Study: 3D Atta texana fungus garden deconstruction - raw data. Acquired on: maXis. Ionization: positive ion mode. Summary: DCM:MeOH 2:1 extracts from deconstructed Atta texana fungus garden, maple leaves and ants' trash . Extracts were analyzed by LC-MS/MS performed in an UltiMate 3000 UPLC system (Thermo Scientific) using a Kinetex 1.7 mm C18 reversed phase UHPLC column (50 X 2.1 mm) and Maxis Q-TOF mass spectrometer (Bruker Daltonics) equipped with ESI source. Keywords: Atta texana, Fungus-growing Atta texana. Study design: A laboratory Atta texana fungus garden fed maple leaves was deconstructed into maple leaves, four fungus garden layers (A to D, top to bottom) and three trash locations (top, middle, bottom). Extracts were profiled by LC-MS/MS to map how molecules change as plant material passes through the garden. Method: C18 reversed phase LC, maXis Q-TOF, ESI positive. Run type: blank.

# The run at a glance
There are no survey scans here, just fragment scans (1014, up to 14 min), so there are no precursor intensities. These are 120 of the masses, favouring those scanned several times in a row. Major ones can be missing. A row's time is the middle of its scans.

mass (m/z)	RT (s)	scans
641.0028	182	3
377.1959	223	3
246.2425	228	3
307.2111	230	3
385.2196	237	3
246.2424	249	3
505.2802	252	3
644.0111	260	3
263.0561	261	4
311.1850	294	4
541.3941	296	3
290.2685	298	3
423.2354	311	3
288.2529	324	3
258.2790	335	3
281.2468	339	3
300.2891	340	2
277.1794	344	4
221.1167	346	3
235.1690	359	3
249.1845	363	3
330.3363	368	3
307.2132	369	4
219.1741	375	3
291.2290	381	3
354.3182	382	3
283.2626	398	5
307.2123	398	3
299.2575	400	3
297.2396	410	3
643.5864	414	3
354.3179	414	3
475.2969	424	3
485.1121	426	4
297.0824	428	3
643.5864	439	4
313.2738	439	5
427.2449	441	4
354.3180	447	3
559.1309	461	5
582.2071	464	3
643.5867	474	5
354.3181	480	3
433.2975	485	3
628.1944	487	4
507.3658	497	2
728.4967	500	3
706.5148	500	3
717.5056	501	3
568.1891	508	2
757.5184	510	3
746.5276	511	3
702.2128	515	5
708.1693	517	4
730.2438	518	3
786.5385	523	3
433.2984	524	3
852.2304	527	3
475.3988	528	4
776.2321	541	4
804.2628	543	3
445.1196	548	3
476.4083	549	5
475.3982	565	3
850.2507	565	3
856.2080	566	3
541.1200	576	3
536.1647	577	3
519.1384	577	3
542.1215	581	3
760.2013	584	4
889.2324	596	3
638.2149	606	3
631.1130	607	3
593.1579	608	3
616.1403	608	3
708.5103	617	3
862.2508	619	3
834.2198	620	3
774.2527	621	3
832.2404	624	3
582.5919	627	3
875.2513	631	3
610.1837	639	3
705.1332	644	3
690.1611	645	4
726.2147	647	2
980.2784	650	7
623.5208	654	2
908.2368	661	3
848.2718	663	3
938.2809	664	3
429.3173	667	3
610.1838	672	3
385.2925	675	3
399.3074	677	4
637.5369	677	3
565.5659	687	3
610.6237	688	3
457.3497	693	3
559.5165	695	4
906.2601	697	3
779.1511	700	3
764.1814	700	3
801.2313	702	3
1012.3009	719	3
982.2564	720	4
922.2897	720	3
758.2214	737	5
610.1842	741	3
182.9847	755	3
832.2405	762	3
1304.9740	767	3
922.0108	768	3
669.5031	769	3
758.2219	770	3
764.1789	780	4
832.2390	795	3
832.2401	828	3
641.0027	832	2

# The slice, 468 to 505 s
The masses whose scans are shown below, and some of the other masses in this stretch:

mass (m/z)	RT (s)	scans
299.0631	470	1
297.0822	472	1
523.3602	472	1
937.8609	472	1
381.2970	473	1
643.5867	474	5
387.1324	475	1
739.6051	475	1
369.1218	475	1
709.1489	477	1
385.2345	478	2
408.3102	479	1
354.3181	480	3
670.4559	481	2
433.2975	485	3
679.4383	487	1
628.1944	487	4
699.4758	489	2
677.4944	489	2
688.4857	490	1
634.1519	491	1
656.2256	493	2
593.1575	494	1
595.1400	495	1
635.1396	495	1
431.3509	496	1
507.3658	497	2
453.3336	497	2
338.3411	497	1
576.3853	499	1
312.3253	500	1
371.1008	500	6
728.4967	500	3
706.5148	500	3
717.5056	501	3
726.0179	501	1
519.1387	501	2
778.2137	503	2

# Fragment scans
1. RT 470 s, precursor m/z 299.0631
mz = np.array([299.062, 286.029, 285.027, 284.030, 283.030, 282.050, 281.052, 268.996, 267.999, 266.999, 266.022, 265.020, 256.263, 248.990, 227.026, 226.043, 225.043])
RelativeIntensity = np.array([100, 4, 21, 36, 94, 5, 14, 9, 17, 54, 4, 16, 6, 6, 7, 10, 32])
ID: Ion formula C20H12OP+; adduct and structure open. Possibly formed in the source.

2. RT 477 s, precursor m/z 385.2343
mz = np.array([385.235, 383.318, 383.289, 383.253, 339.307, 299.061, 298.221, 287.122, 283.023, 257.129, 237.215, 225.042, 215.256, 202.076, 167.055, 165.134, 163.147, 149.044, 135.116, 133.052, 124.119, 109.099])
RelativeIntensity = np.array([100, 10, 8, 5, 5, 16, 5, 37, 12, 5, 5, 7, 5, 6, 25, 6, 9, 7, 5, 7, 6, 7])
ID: Best ion formula, uncertain: C22H34NaO4+.

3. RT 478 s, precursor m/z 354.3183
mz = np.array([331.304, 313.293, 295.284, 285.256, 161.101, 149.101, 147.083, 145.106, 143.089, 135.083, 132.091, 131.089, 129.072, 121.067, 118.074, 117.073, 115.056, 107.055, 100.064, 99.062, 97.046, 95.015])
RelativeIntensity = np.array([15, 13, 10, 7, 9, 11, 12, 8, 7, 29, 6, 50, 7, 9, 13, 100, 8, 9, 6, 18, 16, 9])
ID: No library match. No formula scored well.

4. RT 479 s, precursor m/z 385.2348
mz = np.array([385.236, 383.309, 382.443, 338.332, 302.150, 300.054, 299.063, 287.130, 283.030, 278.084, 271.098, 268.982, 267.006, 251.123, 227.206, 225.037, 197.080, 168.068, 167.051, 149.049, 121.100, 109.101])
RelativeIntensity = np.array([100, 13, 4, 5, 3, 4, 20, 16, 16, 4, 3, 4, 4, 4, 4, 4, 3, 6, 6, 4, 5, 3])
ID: Best ion formula, uncertain: C22H34NaO4+.

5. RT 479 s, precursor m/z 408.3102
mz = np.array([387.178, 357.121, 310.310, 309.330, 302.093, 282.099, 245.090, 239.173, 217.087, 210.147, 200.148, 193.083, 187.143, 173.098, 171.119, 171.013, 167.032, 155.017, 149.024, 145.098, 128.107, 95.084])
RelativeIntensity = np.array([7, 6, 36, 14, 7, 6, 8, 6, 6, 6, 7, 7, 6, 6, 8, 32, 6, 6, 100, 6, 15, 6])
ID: Ion formula C24H42NO4+; adduct and structure open.
Peak assignments:
  149.024 C8H5O3+
  217.087 C13H13O3+
  310.310 C20H40NO+

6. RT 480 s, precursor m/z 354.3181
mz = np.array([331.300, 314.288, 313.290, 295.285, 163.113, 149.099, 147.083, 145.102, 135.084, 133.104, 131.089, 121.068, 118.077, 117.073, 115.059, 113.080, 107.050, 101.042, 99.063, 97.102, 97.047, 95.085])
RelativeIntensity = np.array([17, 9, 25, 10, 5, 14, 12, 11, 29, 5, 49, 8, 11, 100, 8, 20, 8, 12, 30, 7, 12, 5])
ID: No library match. Tentative formulas, best first: C22H44NS+, score 0.08. Low-mass fragments fit 95.085 C7H11+.

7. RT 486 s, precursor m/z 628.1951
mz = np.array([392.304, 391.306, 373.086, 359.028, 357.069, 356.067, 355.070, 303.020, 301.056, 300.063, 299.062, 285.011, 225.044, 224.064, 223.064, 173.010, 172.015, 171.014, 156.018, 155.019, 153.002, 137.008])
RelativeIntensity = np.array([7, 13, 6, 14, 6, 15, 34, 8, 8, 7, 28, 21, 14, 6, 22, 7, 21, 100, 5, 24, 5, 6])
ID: Likely siloxane background ion.

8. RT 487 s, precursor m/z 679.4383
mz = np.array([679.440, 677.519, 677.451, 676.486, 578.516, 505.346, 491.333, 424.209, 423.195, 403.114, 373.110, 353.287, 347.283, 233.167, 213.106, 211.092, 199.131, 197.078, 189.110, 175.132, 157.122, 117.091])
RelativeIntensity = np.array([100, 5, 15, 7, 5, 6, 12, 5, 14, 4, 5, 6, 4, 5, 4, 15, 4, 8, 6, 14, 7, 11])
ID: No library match. No formula scored well. Low-mass fragments fit 157.122 C9H17O2+, 117.091 C6H13O2+.

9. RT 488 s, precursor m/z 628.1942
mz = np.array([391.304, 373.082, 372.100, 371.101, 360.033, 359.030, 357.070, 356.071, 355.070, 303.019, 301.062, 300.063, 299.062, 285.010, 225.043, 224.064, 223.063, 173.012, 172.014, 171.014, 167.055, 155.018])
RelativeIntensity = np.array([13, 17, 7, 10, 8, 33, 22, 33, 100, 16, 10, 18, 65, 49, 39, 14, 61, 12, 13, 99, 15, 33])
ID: Likely siloxane background ion.

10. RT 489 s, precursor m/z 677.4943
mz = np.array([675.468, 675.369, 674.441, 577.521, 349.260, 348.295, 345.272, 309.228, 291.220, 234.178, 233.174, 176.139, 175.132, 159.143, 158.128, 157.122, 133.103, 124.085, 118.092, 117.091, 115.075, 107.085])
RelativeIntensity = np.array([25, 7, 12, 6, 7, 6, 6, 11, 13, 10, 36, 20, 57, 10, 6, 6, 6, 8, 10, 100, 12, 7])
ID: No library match. No formula scored well. Low-mass fragments fit 158.128 C7H16N3O+, 117.091 C6H13O2+, 107.085 C8H11+.

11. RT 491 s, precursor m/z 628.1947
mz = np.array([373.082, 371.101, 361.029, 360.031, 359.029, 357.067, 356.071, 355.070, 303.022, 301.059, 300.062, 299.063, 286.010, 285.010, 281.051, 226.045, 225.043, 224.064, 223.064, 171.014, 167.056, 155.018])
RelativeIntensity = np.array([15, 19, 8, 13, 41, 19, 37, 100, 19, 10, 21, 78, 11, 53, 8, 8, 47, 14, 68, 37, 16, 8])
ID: Likely siloxane background ion.

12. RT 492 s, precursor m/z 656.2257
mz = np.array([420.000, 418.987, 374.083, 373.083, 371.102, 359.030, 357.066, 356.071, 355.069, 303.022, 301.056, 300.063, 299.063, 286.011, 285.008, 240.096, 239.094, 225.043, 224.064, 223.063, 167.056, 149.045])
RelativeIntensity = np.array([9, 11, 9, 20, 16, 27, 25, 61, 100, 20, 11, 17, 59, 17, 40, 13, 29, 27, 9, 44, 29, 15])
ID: Likely siloxane background ion.

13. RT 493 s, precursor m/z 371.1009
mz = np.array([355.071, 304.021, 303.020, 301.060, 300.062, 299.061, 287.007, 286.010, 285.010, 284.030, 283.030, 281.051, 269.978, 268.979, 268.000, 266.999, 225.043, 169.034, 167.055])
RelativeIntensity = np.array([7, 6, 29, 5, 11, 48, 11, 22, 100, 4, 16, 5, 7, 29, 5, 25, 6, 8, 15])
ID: Likely siloxane background ion.

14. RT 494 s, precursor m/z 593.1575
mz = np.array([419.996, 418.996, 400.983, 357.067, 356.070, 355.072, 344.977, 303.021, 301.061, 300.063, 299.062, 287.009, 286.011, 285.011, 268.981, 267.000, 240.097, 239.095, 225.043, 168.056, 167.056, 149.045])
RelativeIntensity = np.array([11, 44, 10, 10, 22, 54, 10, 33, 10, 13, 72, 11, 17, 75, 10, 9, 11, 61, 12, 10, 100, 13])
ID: Likely siloxane background ion.

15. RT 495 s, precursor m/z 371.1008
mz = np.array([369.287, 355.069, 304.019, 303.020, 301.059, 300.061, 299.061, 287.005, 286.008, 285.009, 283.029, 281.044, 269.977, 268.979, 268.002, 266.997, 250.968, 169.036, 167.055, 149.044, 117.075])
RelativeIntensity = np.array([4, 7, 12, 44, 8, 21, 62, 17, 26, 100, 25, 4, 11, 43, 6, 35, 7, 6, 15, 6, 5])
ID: Likely siloxane background ion.

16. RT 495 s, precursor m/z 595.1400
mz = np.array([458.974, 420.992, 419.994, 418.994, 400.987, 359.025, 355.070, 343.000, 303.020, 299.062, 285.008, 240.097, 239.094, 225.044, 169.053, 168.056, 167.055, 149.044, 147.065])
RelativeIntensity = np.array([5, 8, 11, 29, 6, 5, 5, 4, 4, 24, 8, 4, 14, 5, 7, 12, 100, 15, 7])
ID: Likely siloxane background ion.

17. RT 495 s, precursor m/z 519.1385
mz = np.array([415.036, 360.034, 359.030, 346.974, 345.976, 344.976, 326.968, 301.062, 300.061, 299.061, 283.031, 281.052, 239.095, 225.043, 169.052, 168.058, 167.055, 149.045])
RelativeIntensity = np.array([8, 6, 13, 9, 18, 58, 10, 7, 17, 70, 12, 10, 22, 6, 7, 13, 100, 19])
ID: Likely siloxane background ion.

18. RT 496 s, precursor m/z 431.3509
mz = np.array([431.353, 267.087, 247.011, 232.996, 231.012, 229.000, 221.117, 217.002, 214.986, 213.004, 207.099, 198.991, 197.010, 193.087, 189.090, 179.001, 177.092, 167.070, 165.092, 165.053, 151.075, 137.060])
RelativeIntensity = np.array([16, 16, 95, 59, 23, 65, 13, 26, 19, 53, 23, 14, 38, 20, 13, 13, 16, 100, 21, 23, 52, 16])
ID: Best ion formula, uncertain: C28H47O3+. Some main peaks are unassigned, so the spectrum may be mixed.

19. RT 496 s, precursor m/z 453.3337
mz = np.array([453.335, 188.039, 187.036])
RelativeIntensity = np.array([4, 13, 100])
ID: Best ion formula, uncertain: C28H46NaO3+.
Ranked candidates for C28H46O3 [M+Na]+:
  Cc1c(O)cc2c(c1C=O)OC(C)(CCCC(C)CCCC(C)CCCC(C)C)CC2 (11%)
  Cc1cc(O)c(C=O)c2c1OC(C)(CCCC(C)CCCC(C)CCCC(C)C)CC2 (10%)
  CC(=O)c1c(O)ccc2c1OC(C)(CCCC(C)CCCC(C)CCCC(C)C)CC2 (6%)
  CC(=O)c1cc2c(cc1O)OC(C)(CCCC(C)CCCC(C)CCCC(C)C)CC2 (4%)
  not listed (69%)
Peak assignments:
  187.036 C9H8NaO3+
  453.335 C28H46NaO3+ precursor

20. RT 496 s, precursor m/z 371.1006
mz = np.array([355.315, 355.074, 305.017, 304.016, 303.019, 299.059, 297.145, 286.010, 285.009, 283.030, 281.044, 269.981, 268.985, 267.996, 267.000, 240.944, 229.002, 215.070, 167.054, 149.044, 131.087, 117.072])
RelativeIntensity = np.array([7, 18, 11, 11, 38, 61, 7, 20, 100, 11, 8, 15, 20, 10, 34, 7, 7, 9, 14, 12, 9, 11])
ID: Likely siloxane background ion.

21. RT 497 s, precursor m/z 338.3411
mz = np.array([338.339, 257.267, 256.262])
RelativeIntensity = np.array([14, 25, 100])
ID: [M+H]+ of C22H43NO; probably N-cyclohexylhexadecanamide, CCCCCCCCCCCCCCCC(=O)NC1CCCCC1 or a near isomer.
Peak assignments:
  256.262 C16H34NO+
  338.339 C22H44NO+ precursor

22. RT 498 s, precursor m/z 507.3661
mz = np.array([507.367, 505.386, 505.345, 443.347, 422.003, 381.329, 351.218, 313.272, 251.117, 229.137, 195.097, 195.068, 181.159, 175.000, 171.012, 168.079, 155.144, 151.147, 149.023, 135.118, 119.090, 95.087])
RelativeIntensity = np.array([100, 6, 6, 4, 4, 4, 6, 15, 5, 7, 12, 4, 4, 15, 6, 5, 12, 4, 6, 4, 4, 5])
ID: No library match. No formula scored well. Low-mass fragments fit 155.144 C10H19O+, 151.147 C11H19+.

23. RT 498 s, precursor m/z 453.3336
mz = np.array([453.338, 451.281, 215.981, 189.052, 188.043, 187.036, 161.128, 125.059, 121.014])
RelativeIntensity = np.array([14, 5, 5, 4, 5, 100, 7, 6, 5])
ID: C28H46NaO3+; most likely C28H46O3 as [M+Na]+. No structure assigned. Another ion of the same compound would help confirm this.
Peak assignments:
  125.059 C7H9O2+
  187.036 C9H8NaO3+
  189.052 C9H10NaO3+
  453.338 C28H46NaO3+ precursor

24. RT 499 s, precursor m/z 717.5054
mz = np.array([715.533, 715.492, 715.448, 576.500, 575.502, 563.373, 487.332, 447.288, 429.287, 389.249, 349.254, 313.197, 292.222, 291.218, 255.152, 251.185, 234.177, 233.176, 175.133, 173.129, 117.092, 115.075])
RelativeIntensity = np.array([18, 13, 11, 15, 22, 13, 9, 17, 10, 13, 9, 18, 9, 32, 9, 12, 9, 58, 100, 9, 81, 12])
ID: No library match. No formula scored well. Low-mass fragments fit 117.092 C6H13O2+.

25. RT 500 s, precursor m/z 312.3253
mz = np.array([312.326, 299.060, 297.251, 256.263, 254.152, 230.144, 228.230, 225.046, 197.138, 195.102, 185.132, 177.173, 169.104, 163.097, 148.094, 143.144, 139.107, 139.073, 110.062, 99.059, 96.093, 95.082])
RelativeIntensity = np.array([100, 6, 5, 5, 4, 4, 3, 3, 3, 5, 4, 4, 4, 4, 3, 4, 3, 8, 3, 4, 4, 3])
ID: Best ion formula, uncertain: C20H42NO+. A better scan would help confirm this.

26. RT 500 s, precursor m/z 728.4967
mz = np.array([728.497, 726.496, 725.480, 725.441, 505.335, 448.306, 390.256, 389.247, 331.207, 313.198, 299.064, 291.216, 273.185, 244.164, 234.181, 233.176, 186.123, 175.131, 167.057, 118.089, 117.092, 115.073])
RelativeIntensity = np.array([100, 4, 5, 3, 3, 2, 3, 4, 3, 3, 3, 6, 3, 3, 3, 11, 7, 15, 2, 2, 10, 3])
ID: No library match. No formula scored well. Low-mass fragments fit 117.092 C6H13O2+.

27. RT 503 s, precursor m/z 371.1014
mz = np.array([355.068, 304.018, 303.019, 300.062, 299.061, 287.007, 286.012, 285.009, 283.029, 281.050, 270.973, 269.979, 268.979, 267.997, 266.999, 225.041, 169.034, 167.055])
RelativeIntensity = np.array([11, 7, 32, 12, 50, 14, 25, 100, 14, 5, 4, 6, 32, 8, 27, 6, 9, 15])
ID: Likely siloxane background ion.

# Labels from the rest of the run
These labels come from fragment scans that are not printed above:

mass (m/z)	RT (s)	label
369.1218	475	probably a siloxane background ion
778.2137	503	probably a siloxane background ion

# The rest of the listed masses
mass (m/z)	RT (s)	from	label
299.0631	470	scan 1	probably C20H12OP+
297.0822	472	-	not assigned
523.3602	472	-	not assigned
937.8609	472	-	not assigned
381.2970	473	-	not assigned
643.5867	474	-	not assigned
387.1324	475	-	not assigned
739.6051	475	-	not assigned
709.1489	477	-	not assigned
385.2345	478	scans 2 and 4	tentatively C22H34NaO4+
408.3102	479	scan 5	C24H42NO4+
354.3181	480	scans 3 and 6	not assigned
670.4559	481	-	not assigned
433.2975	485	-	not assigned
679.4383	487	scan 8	not assigned
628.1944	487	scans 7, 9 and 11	probably a siloxane background ion
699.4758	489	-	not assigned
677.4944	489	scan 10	not assigned
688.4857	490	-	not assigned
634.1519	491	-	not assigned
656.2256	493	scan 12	probably a siloxane background ion
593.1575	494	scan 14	probably a siloxane background ion
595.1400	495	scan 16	probably a siloxane background ion
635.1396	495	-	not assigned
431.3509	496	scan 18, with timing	probably [M+H]+ of the molecule that gives 453.3336 (C28H46O3)
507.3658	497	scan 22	not assigned
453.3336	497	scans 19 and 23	probably C28H46O3 [M+Na]+
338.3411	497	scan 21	likely N-cyclohexylhexadecanamide or an isomer, C22H43NO [M+H]+, usually a lab contaminant
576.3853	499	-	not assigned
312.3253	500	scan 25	tentatively C20H42NO+
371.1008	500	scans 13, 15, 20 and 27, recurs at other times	probably a siloxane background ion (perhaps background, or a peak's tail)
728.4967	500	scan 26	not assigned
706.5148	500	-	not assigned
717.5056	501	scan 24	not assigned
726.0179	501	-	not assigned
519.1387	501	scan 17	probably a siloxane background ion

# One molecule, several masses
- At 497 s, 2 masses probably come from one molecule, C28H46O3: 453.3336 [M+Na]+ and 431.3509 [M+H]+.